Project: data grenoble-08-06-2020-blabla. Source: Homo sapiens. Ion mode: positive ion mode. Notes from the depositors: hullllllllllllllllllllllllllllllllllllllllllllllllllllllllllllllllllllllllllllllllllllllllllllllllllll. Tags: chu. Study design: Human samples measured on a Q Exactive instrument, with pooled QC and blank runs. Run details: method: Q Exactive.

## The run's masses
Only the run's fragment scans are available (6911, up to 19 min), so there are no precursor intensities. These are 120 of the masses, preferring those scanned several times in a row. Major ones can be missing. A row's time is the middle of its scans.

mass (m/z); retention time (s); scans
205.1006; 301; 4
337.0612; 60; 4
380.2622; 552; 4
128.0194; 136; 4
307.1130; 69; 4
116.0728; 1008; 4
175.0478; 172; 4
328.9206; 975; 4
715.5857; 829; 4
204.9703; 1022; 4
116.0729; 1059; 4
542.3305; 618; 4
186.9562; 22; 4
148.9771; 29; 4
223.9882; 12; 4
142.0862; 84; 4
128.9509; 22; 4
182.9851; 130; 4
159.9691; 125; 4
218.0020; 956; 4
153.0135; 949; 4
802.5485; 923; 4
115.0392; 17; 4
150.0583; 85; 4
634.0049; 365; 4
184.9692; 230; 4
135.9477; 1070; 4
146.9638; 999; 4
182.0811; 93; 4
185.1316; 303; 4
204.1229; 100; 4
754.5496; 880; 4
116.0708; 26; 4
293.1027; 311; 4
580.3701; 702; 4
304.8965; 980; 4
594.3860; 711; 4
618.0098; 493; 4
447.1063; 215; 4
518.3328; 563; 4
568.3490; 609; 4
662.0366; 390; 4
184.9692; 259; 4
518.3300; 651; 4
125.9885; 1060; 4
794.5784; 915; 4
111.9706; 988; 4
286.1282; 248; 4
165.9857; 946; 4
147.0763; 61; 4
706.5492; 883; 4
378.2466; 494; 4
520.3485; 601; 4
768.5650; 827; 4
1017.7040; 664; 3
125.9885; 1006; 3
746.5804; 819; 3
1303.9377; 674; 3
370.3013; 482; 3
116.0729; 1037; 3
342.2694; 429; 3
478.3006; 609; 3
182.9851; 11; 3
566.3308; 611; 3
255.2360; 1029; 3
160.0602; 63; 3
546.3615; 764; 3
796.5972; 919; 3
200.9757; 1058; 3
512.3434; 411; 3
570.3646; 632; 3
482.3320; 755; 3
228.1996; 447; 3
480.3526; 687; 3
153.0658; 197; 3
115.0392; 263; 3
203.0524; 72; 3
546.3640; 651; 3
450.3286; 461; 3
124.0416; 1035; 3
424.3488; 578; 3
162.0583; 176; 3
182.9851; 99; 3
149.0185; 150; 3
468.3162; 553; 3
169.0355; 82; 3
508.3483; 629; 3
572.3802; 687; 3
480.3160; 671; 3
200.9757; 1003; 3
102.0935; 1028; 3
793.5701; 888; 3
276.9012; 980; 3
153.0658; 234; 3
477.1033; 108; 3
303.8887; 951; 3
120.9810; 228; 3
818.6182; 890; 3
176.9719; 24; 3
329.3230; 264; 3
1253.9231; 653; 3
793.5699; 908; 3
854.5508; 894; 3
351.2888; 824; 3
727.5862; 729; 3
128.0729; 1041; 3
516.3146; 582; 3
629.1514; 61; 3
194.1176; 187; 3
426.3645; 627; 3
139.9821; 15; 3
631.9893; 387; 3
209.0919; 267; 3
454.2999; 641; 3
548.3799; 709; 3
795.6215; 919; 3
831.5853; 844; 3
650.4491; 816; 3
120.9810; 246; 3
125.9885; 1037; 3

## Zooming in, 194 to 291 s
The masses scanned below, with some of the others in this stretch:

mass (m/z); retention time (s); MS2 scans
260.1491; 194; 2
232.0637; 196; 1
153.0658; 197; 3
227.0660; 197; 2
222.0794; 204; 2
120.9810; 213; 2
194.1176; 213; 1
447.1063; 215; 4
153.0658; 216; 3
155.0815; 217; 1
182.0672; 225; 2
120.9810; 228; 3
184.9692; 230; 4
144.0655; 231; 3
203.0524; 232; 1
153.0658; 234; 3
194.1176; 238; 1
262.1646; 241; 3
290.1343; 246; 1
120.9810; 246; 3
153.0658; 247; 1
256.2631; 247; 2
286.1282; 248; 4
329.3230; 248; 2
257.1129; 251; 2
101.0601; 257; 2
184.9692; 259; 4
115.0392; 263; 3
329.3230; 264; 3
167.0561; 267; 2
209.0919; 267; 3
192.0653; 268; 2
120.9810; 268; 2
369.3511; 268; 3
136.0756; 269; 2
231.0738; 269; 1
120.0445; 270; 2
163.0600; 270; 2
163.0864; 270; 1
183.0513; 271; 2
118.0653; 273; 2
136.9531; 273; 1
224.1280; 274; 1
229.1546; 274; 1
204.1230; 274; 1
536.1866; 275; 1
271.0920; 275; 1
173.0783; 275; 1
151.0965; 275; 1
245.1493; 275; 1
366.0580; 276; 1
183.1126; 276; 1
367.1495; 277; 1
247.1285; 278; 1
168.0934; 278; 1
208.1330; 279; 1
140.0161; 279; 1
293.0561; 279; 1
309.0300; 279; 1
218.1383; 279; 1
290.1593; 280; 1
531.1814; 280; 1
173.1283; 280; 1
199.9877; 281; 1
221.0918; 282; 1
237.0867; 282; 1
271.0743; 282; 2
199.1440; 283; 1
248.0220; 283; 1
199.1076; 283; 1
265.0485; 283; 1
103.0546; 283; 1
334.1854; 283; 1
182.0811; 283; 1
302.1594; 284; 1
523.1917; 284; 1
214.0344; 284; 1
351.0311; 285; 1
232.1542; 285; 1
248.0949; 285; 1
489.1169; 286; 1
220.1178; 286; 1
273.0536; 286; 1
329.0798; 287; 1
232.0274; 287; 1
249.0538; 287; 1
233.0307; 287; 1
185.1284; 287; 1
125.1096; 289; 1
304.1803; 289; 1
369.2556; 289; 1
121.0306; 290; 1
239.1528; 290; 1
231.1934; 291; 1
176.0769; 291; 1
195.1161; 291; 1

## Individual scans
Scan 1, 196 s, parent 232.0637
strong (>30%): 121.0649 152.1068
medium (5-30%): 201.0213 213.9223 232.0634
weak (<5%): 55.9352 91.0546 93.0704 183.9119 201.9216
[M+H]+ of C9H13NO4S: N-Methyltyramine sulfate, CNCCc1ccc(OS(=O)(=O)O)cc1.
Structure candidates for C9H13NO4S [M+H]+, most likely first: N-Methyltyramine sulfate, CNCCc1ccc(OS(=O)(=O)O)cc1, p=0.92; something else, p=0.08
Assigned peaks: m/z 93.0704 C7H9+; m/z 121.0649 C8H9O+; m/z 152.1068 C9H14NO+ (*Oc1ccc(CCNC)cc1); m/z 201.0213 C8H9O4S+ (CH5N lost); m/z 232.0634 precursor

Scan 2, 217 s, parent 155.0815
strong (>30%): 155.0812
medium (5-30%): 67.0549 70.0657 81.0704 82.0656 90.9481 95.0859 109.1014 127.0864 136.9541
The ion is C7H11N2O2+.
Assigned peaks: m/z 67.0549 C5H7+ (C2H4N2O2 lost); m/z 70.0657 C4H8N+ (C3H3NO2 lost); m/z 81.0704 C6H9+ (CH2N2O2 lost); m/z 82.0656 C5H8N+ (C2H3NO2 lost); m/z 127.0864 C6H11N2O+ (CO lost); m/z 155.0812 precursor

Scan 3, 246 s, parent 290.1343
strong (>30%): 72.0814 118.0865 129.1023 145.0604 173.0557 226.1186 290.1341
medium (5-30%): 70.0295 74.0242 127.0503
Likely formula C11H19N3O6 ([M+H]+, ion C11H20N3O6+).
Structure candidates for C11H19N3O6 [M+H]+, most likely first: Asp-Gly-Val, CC(C)C(NC(=O)CNC(=O)C(N)CC(=O)O)C(=O)O, p=0.14; CC(C)C(NC(=O)CNC(=O)CC(N)C(=O)O)C(=O)O (in silico), p=0.04; something else, p=0.82
Assigned peaks: m/z 70.0295 C3H4NO+; m/z 72.0814 C4H10N+; m/z 74.0242 C2H4NO2+; m/z 118.0865 C5H12NO2+; m/z 127.0503 C5H7N2O2+; m/z 129.1023 C6H13N2O+; m/z 145.0604 C5H9N2O3+; m/z 173.0557 C6H9N2O4+; m/z 226.1186 C10H16N3O3+ (CH2O2 + H2O lost); m/z 290.1341 precursor

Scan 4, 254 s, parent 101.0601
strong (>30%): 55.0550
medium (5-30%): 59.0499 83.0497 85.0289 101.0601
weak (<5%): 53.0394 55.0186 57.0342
Likely formula C5H8O2 ([M+H]+, ion C5H9O2+). Likely class: Lactones.
Structure candidates for C5H8O2 [M+H]+, most likely first: 5-valerolactone, O=C1CCCCO1, p=0.48; pent-2-enoic acid, CCC=CC(=O)O, p=0.09; 4-ethyloxetan-2-one, CCC1CC(=O)O1, p=0.05; something else, p=0.38
Assigned peaks: m/z 55.0550 C4H7+ (CH2O2 lost); m/z 59.0499 C3H7O+ (C2H2O lost); m/z 83.0497 C5H7O+ (H2O lost); m/z 85.0289 C4H5O2+ (CH4 lost); m/z 101.0601 precursor

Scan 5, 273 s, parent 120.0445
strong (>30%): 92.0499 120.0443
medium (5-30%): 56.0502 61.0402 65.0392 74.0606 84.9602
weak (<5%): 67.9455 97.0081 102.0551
Likely 2-Aminobenzoic acid, Nc1ccccc1C(=O)O (C7H7NO2, [M+H-H2O]+).
Structure candidates for C7H7NO2 [M+H-H2O]+, most likely first: 2-Aminobenzoic acid, Nc1ccccc1C(=O)O, p=0.82; something else, p=0.18
Assigned peaks: m/z 65.0392 C5H5+ (C2HNO lost); m/z 92.0499 C6H6N+ (CO lost); m/z 120.0443 precursor

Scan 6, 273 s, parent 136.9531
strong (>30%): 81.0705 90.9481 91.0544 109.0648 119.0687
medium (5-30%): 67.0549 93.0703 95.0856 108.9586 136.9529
Likely iron adduct ion: FeCH5O4+.

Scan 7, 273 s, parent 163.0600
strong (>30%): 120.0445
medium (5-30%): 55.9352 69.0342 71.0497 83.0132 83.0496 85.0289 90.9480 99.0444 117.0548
Best ion formula, uncertain: C6H11O5+. Some main peaks are unassigned, so the spectrum may be mixed.

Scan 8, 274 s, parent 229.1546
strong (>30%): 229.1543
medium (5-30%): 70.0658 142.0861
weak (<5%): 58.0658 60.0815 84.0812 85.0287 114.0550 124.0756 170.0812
Tentatively Tmap, CC(C(=O)N1CCCC1C(=O)[O-])[N+](C)(C)C (C11H21N2O3, [M]+).
Structure candidates for C11H20N2O3 [M]+, most likely first: Tmap, CC(C(=O)N1CCCC1C(=O)[O-])[N+](C)(C)C, p=0.70; something else, p=0.30
Assigned peaks: m/z 58.0658 C3H8N+; m/z 60.0815 C3H10N+; m/z 70.0658 C4H8N+; m/z 84.0812 C5H10N+; m/z 114.0550 C5H8NO2+; m/z 124.0756 C7H10NO+; m/z 142.0861 C7H12NO2+ (C4H9NO lost); m/z 170.0812 C8H12NO3+ (C3H9N lost); m/z 229.1543 precursor

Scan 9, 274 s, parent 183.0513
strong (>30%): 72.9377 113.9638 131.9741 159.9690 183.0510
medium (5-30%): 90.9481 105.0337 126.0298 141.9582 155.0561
Best ion formula, uncertain: C6H7N4O3+. Some main peaks are unassigned, so the spectrum may be mixed.

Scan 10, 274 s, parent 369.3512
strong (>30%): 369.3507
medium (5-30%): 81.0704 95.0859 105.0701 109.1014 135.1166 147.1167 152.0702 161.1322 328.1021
[M+H-2H2O]+ of C27H48O2; a weak lead is 5-beta-cholestan-3-beta,6-beta-diol, CC(C)CCCC(C)C1CCC2C3CC(O)C4CC(O)CCC4(C)C3CCC12C or something close to it.
Assigned peaks: m/z 81.0704 C6H9+; m/z 95.0859 C7H11+; m/z 105.0701 C8H9+; m/z 109.1014 C8H13+; m/z 135.1166 C10H15+; m/z 147.1167 C11H15+; m/z 161.1322 C12H17+; m/z 369.3507 precursor

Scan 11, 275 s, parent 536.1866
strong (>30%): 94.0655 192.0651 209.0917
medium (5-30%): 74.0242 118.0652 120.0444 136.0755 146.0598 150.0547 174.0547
Formula only (level 4): C23H24F3N7O5, [M+H]+.
Assigned peaks: m/z 74.0242 C2H4NO2+; m/z 118.0652 C8H8N+; m/z 120.0444 C7H6NO+; m/z 136.0755 C8H10NO+; m/z 146.0598 C9H8NO+; m/z 150.0547 C8H8NO2+; m/z 209.0917 C10H13N2O3+

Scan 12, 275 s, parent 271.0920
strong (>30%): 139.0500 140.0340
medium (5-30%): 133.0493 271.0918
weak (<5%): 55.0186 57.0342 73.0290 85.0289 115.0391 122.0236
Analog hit: Nicotinamide riboside | NC(=O)c1ccc[n+](C2OC(CO)C(O)C2O)c1 | [M]+ | delta +15.9949 | +O. Ion formula C11H15N2O6+. The formula is firmer than the structure.
Assigned peaks: m/z 55.0186 C3H3O+; m/z 57.0342 C3H5O+; m/z 73.0290 C3H5O2+; m/z 85.0289 C4H5O2+; m/z 122.0236 C6H4NO2+; m/z 139.0500 C6H7N2O2+; m/z 271.0918 precursor

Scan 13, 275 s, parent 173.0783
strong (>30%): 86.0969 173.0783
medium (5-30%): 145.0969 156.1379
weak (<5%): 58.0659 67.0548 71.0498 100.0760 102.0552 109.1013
By mass alone: 102.0552 C4H8NO2+, 100.0760 C5H10NO+. No formula scored well. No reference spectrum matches.

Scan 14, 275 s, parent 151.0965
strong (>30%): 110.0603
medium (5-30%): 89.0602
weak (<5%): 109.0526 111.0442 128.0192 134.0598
The ion is C6H15O4+. Some main peaks are unassigned, so the spectrum may be mixed.

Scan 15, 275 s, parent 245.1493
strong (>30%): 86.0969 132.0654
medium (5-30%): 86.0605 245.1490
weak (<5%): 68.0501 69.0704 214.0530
[M+H]+ of C11H20N2O4; probably CC(C)CC(N)C(=O)N1CC(O)CC1C(=O)O or a near isomer.
Assigned peaks: m/z 69.0704 C5H9+; m/z 86.0605 C4H8NO+; m/z 86.0969 C5H12N+; m/z 132.0654 C5H10NO3+; m/z 245.1490 precursor

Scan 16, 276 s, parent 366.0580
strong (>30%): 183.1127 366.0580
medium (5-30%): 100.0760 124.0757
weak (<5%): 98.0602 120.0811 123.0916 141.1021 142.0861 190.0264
Mass differences fit C6H8O6 to 190.0264. By mass alone: 142.0861 C7H12NO2+, 141.1021 C7H13N2O+, 124.0757 C7H10NO+, 123.0916 C7H11N2+, 120.0811 C8H10N+, 100.0760 C5H10NO+, 98.0602 C5H8NO+. No formula scored well. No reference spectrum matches.

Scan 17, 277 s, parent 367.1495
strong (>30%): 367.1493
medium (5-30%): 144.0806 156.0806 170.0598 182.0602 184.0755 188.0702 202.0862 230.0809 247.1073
The ion at 184.0755 would be the monomer if this is a proton-bound dimer. By mass alone: 156.0806 C11H10N+, 144.0806 C10H10N+. No formula scored well. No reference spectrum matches.

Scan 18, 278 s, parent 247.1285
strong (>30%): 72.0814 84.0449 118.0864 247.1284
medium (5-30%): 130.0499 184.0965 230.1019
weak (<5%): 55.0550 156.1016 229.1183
Likely gamma-glutamylvaline, CC(C)C(NC(=O)CCC(N)C(=O)O)C(=O)O (C10H18N2O5, [M+H]+). Likely class: Carboxylic acids and derivatives.
Structure candidates for C10H18N2O5 [M+H]+, most likely first: gamma-glutamylvaline, CC(C)C(NC(=O)CCC(N)C(=O)O)C(=O)O, p=0.71; 2-amino-5-[[(1S)-1-carboxybutyl]amino]-5-oxopentanoic acid, CCCC(NC(=O)CCC(N)C(=O)O)C(=O)O, p=0.04; something else, p=0.25
Assigned peaks: m/z 55.0550 C4H7+; m/z 72.0814 C4H10N+ valine immonium; m/z 84.0449 C4H6NO+; m/z 118.0864 C5H12NO2+ (*NC(C(=O)O)C(C)C); m/z 130.0499 C5H8NO3+ (*C(=O)CCC(N)C(=O)O); m/z 156.1016 C8H14NO2+ (C2H5NO3 lost); m/z 184.0965 C9H14NO3+ (CH5NO2 lost); m/z 230.1019 C10H16NO5+ (NH3 lost); m/z 247.1284 precursor

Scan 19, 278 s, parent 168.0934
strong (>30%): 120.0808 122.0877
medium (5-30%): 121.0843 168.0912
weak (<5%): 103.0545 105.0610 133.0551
Mass differences fit CH2O2 to 122.0877. No formula scored well. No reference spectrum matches.

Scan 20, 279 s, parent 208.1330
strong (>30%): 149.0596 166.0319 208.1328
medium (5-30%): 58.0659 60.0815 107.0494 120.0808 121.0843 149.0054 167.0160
The ion is C12H18NO2+.

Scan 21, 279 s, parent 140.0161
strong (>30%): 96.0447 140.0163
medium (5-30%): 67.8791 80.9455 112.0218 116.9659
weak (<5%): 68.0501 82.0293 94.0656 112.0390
Best ion formula, uncertain: C6H6NOS+. This spectrum alone may not be enough to confirm it.
Assigned peaks: m/z 82.0293 C4H4NO+ (C2H2S lost); m/z 96.0447 C5H6NO+ (CS lost); m/z 112.0218 C5H6NS+ (CO lost); m/z 140.0163 precursor

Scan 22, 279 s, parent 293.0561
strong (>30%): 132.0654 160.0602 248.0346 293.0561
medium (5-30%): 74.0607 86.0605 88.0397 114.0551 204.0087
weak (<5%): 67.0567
Likely 3-(Cystein-S-yl)paracetamol, CC(=O)Nc1ccc(O)c(SCC(N)C(=O)O)c1 (C11H14N2O4S, [M+Na]+). Likely class: Carboxylic acids and derivatives. Another ion of the same compound would help confirm this.
Assigned peaks: m/z 74.0607 C3H8NO+; m/z 86.0605 C4H8NO+; m/z 88.0397 C3H6NO2+; m/z 114.0551 C5H8NO2+; m/z 132.0654 C5H10NO3+; m/z 160.0602 C6H10NO4+; m/z 204.0087 C8H7NNaO2S+ (C3H7NO2 lost); m/z 293.0561 precursor

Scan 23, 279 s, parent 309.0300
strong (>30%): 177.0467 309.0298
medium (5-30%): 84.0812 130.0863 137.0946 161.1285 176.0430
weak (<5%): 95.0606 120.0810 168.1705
Appears at about the same time as scan 22, and together they fit one molecule, C11H14N2O4S, as [M+Na]+ there and [M+K]+ here. Tentatively 3-(Cystein-S-yl)paracetamol, CC(=O)Nc1ccc(O)c(SCC(N)C(=O)O)c1 (C11H14N2O4S, [M+K]+). Likely class: Carboxylic acids and derivatives. Another ion of the same compound would help confirm this.
Assigned peaks: m/z 84.0812 C5H10N+; m/z 95.0606 C5H7N2+; m/z 120.0810 C8H10N+; m/z 130.0863 C6H12NO2+; m/z 309.0298 precursor

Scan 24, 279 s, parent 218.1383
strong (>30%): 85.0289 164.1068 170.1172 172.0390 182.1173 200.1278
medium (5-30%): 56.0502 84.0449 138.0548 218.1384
The ion is C10H20NO4+.
Assigned peaks: m/z 56.0502 C3H6N+; m/z 84.0449 C4H6NO+; m/z 85.0289 C4H5O2+; m/z 138.0548 C7H8NO2+; m/z 164.1068 C10H14NO+ (3 H2O lost); m/z 170.1172 C9H16NO2+ (CH4O2 lost); m/z 182.1173 C10H16NO2+ (2 H2O lost); m/z 200.1278 C10H18NO3+ (H2O lost); m/z 218.1384 precursor

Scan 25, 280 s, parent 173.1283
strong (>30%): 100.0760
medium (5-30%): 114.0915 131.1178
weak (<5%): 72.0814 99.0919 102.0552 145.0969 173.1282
The ion is C8H17N2O2+. Likely class: Carboxylic acids and derivatives.
Assigned peaks: m/z 72.0814 C4H10N+; m/z 100.0760 C5H10NO+ (C3H7NO lost); m/z 114.0915 C6H12NO+ (C2H5NO lost); m/z 131.1178 C6H15N2O+ (C2H2O lost); m/z 145.0969 C6H13N2O2+ (C2H4 lost); m/z 173.1282 precursor

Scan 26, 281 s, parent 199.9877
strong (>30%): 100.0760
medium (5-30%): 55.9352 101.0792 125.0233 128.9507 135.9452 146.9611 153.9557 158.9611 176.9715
Likely inorganic or metal-containing ion. A better scan would help confirm this.

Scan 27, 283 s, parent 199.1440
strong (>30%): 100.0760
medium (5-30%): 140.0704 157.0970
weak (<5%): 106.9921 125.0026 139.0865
The ion is C10H19N2O2+.
Assigned peaks: m/z 100.0760 C5H10NO+ (C5H9NO lost); m/z 140.0704 C7H10NO2+ (C3H9N lost); m/z 157.0970 C7H13N2O2+ (C3H6 lost)

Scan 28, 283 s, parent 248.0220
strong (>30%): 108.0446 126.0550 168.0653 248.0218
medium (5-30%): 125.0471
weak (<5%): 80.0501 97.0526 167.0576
The ion is C8H10NO6S+. Likely class: Organic sulfuric acids and derivatives.
Assigned peaks: m/z 108.0446 C6H6NO+; m/z 126.0550 C6H8NO2+; m/z 168.0653 C8H10NO3+ (SO3 lost); m/z 248.0218 precursor

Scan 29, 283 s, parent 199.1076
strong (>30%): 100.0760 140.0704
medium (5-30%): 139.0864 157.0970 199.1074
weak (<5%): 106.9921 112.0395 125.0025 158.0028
The ion is C9H15N2O3+.
Assigned peaks: m/z 100.0760 C5H10NO+ (C4H5NO2 lost); m/z 139.0864 C7H11N2O+ (C2H4O2 lost); m/z 140.0704 C7H10NO2+ (C2H5NO lost); m/z 157.0970 C7H13N2O2+ (C2H2O lost); m/z 199.1074 precursor

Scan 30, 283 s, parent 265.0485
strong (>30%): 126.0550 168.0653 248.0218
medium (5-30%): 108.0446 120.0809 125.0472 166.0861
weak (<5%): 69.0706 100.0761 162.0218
Likely formula C8H9NO6S ([M+NH4]+, ion C8H13N2O6S+).
Structure candidates for C8H9NO6S [M+NH4]+, most likely first: (5-acetamido-2-hydroxyphenyl) hydrogen sulfate, CC(=O)Nc1ccc(O)c(OS(=O)(=O)O)c1, p=0.17; CC(=O)Nc1ccc(OS(=O)(=O)O)c(O)c1 (in silico), p=0.11; 4-(acetylamino)-3-hydroxyphenyl hydrogen sulfate, CC(=O)Nc1ccc(OS(=O)(=O)O)cc1O, p=0.05; something else, p=0.67
Assigned peaks: m/z 100.0761 C5H10NO+; m/z 108.0446 C6H6NO+; m/z 120.0809 C8H10N+; m/z 126.0550 C6H8NO2+; m/z 168.0653 C8H10NO3+ (H3NO3S lost)

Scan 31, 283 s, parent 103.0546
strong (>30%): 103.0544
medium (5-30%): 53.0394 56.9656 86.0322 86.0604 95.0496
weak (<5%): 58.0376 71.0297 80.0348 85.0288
Best ion formula, uncertain: C8H7+. A better scan would help confirm this.

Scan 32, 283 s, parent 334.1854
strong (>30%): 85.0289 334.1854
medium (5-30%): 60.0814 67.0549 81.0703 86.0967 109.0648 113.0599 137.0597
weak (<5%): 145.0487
A weak lead: CAR 8:1;O3, C15H27NO7, [M+H]+.
Assigned peaks: m/z 60.0814 C3H10N+; m/z 67.0549 C5H7+; m/z 81.0703 C6H9+; m/z 85.0289 C4H5O2+; m/z 86.0967 C5H12N+; m/z 109.0648 C7H9O+; m/z 113.0599 C6H9O2+; m/z 137.0597 C8H9O2+; m/z 334.1854 precursor

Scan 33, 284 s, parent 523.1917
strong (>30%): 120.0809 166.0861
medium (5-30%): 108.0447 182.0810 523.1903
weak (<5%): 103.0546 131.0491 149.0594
Candidate ion formulas, none certain: C24H31N2O11+, score 0.77. Under C24H31N2O11+: assigned product ions: 182.0810 C9H12NO3+, 166.0861 C9H12NO2+, 120.0809 C8H10N+, 108.0447 C6H6NO+, 103.0546 C8H7+. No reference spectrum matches.

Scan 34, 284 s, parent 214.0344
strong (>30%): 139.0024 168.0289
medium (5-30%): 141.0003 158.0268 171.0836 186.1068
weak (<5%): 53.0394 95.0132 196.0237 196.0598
Likely 5-((carboxymethyl)-carbamoyl)furan-2-carboxylic acid, O=C(O)CNC(=O)c1ccc(C(=O)O)o1 (C8H7NO6, [M+H]+). Likely class: Carboxylic acids and derivatives.
Structure candidates for C8H7NO6 [M+H]+, most likely first: 5-((carboxymethyl)-carbamoyl)furan-2-carboxylic acid, O=C(O)CNC(=O)c1ccc(C(=O)O)o1, p=0.72; something else, p=0.28
Assigned peaks: m/z 168.0289 C7H6NO4+ (CH2O2 lost)

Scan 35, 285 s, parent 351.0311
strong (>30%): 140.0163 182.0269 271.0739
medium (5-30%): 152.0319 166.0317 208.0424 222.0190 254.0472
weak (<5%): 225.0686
Likely formula C11H14N2O7S2 ([M+H]+, ion C11H15N2O7S2+). Likely class: Carboxylic acids and derivatives.
Structure candidates for C11H14N2O7S2 [M+H]+, most likely first: CC(=O)Nc1ccc(OS(=O)(=O)O)c(SCC(N)C(=O)O)c1 (in silico), p=0.20; something else, p=0.80
Assigned peaks: m/z 140.0163 C6H6NOS+; m/z 166.0317 C8H8NOS+; m/z 182.0269 C8H8NO2S+; m/z 208.0424 C10H10NO2S+

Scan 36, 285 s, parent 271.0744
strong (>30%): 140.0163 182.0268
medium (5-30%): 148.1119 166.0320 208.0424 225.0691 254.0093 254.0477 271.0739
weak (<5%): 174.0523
Comes out with scan 22, and together they fit one molecule, C11H14N2O4S, as [M+Na]+ there and [M+H]+ here. That would make the ion C11H15N2O4S+.
Assigned peaks: m/z 140.0163 C6H6NOS+; m/z 148.1119 C10H14N+; m/z 166.0320 C8H8NOS+; m/z 182.0268 C8H8NO2S+ (C3H7NO2 lost); m/z 208.0424 C10H10NO2S+ (CH5NO2 lost); m/z 225.0691 C10H13N2O2S+ (CH2O2 lost); m/z 254.0477 C11H12NO4S+ (NH3 lost); m/z 271.0739 precursor

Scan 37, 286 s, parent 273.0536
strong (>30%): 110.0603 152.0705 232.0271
The ion is C10H13N2O5S+.
Assigned peaks: m/z 110.0603 C6H8NO+; m/z 152.0705 C8H10NO2+; m/z 232.0271 C8H10NO5S+ (C2H3N lost)

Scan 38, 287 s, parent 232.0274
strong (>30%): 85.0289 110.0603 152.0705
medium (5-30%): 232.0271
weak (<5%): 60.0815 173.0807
The ion is C8H10NO5S+.
Assigned peaks: m/z 85.0289 C4H5O2+; m/z 110.0603 C6H8NO+; m/z 152.0705 C8H10NO2+ (SO3 lost); m/z 232.0271 precursor

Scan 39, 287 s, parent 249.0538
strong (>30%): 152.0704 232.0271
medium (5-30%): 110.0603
[M+NH4]+ of C8H9NO5S: Paracetamol sulfate, CC(=O)Nc1ccc(OS(=O)(=O)O)cc1.
Structure candidates for C8H9NO5S [M+NH4]+, most likely first: Paracetamol sulfate, CC(=O)Nc1ccc(OS(=O)(=O)O)cc1, p=0.96; something else, p=0.04
Assigned peaks: m/z 110.0603 C6H8NO+; m/z 152.0704 C8H10NO2+ (*Oc1ccc(NC(C)=O)cc1); m/z 232.0271 C8H10NO5S+ (NH3 lost)

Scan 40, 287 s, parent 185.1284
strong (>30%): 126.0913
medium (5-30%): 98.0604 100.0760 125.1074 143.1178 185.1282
The ion is C9H17N2O2+.
Assigned peaks: m/z 98.0604 C5H8NO+ (C4H9NO lost); m/z 100.0760 C5H10NO+ (C4H7NO lost); m/z 125.1074 C7H13N2+ (C2H4O2 lost); m/z 126.0913 C7H12NO+ (C2H5NO lost); m/z 143.1178 C7H15N2O+ (C2H2O lost); m/z 185.1282 precursor

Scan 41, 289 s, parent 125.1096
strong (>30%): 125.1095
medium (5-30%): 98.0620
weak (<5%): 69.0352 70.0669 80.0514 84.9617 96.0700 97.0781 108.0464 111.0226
Mass differences fit C2H4 to 97.0781, C2H7N to 80.0514. No formula scored well. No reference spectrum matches.

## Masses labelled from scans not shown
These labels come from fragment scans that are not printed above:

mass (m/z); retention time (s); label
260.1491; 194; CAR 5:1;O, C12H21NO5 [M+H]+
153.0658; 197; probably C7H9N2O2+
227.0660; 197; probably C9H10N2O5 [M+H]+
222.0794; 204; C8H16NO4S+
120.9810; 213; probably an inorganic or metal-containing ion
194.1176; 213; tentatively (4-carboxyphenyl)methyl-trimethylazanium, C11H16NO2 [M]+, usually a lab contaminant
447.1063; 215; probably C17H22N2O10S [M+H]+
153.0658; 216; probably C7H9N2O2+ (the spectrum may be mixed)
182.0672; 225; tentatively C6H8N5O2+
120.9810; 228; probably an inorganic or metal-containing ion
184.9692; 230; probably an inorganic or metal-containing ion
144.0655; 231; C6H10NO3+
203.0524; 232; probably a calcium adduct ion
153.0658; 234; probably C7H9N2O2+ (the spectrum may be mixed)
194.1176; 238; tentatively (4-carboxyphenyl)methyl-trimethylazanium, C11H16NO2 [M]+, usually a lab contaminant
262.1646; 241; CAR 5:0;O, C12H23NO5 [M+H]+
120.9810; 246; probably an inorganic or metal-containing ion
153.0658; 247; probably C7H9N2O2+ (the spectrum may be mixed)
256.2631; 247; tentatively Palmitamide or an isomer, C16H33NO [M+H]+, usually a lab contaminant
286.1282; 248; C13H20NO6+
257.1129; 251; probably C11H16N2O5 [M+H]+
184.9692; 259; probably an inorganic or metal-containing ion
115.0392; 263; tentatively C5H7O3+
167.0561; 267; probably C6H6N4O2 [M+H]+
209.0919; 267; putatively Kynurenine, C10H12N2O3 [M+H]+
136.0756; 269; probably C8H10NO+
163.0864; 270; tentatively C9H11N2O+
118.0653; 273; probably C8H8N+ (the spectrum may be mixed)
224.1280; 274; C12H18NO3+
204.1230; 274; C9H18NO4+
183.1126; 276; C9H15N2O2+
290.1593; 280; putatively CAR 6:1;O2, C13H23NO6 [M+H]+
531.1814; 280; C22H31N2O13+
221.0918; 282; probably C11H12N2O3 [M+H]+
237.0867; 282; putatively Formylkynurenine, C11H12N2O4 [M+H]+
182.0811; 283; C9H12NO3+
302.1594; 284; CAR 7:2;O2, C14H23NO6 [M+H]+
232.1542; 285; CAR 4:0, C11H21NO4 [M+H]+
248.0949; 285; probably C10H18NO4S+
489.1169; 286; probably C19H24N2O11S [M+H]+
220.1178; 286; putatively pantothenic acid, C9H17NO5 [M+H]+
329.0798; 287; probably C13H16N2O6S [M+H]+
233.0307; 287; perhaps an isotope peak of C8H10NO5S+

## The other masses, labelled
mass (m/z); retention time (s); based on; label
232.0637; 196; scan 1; N-Methyltyramine sulfate, C9H13NO4S [M+H]+
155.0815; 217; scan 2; C7H11N2O2+
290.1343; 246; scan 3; probably C11H19N3O6 [M+H]+
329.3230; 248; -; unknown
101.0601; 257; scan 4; probably C5H8O2 [M+H]+
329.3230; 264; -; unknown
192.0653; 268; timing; probably [M+H-NH3]+ of the molecule that gives 209.0919 (putatively Kynurenine)
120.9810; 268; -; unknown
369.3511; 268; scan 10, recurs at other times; tentatively 5-beta-cholestan-3-beta,6-beta-diol or an isomer, C27H48O2 [M+H-2H2O]+ (perhaps background, or a peak's tail)
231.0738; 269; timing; probably [M+Na]+ of the molecule that gives 209.0919 (putatively Kynurenine)
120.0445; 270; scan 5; likely 2-Aminobenzoic acid, C7H7NO2 [M+H-H2O]+
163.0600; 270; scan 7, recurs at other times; tentatively C6H11O5+ (the spectrum may be mixed) (perhaps background, or a peak's tail)
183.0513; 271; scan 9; tentatively C6H7N4O3+ (the spectrum may be mixed)
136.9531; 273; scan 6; probably an iron adduct ion
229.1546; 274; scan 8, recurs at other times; tentatively Tmap, C11H21N2O3 [M]+ (perhaps background, or a peak's tail)
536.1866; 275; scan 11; probably C23H24F3N7O5 [M+H]+
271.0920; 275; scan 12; C11H15N2O6+
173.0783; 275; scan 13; unknown
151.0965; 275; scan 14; probably C6H15O4+ (the spectrum may be mixed)
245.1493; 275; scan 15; likely CC(C)CC(N)C(=O)N1CC(O)CC1C(=O)O or an isomer, C11H20N2O4 [M+H]+
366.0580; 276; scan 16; unknown
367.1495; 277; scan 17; unknown
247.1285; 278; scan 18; likely gamma-glutamylvaline, C10H18N2O5 [M+H]+
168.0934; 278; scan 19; unknown
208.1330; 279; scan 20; probably C12H18NO2+
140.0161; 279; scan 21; tentatively C6H6NOS+
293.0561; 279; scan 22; likely 3-(Cystein-S-yl)paracetamol, C11H14N2O4S [M+Na]+
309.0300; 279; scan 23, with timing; probably [M+K]+ of the molecule that gives 293.0561 (likely 3-(Cystein-S-yl)paracetamol)
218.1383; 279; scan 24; C10H20NO4+
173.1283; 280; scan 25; C8H17N2O2+
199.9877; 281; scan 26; probably an inorganic or metal-containing ion
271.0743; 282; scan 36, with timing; probably [M+H]+ of the molecule that gives 293.0561 (likely 3-(Cystein-S-yl)paracetamol)
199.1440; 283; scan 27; C10H19N2O2+
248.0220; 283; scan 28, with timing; probably [M+H]+ of the molecule that gives 265.0485 (C8H9NO6S)
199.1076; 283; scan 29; C9H15N2O3+
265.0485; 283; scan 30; probably C8H9NO6S [M+NH4]+
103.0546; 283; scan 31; tentatively C8H7+
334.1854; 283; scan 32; tentatively CAR 8:1;O3, C15H27NO7 [M+H]+
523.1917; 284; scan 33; unknown
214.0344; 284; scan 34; likely 5-((carboxymethyl)-carbamoyl)furan-2-carboxylic acid, C8H7NO6 [M+H]+
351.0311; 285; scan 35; probably C11H14N2O7S2 [M+H]+
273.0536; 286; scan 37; C10H13N2O5S+
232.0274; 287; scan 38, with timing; probably [M+H]+ of the molecule that gives 249.0538 (Paracetamol sulfate)
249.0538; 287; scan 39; Paracetamol sulfate, C8H9NO5S [M+NH4]+
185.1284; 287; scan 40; C9H17N2O2+
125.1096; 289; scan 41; unknown
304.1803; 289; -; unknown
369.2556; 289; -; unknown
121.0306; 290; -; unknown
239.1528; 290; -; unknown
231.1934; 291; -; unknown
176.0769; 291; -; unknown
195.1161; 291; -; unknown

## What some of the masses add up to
- At 267 s, 3 masses probably come from one molecule, putatively Kynurenine (C10H12N2O3): 209.0919 [M+H]+, 231.0738 [M+Na]+ and 192.0653 [M+H-NH3]+.
- At 279 s, 3 masses probably come from one molecule, likely 3-(Cystein-S-yl)paracetamol (C11H14N2O4S): 293.0561 [M+Na]+, 271.0743 [M+H]+ and 309.0300 [M+K]+.
- At 283 s, 2 masses probably come from one molecule, C8H9NO6S: 265.0485 [M+NH4]+ and 248.0220 [M+H]+.
- At 287 s, 2 masses probably come from one molecule, Paracetamol sulfate (C8H9NO5S): 249.0538 [M+NH4]+ and 232.0274 [M+H]+.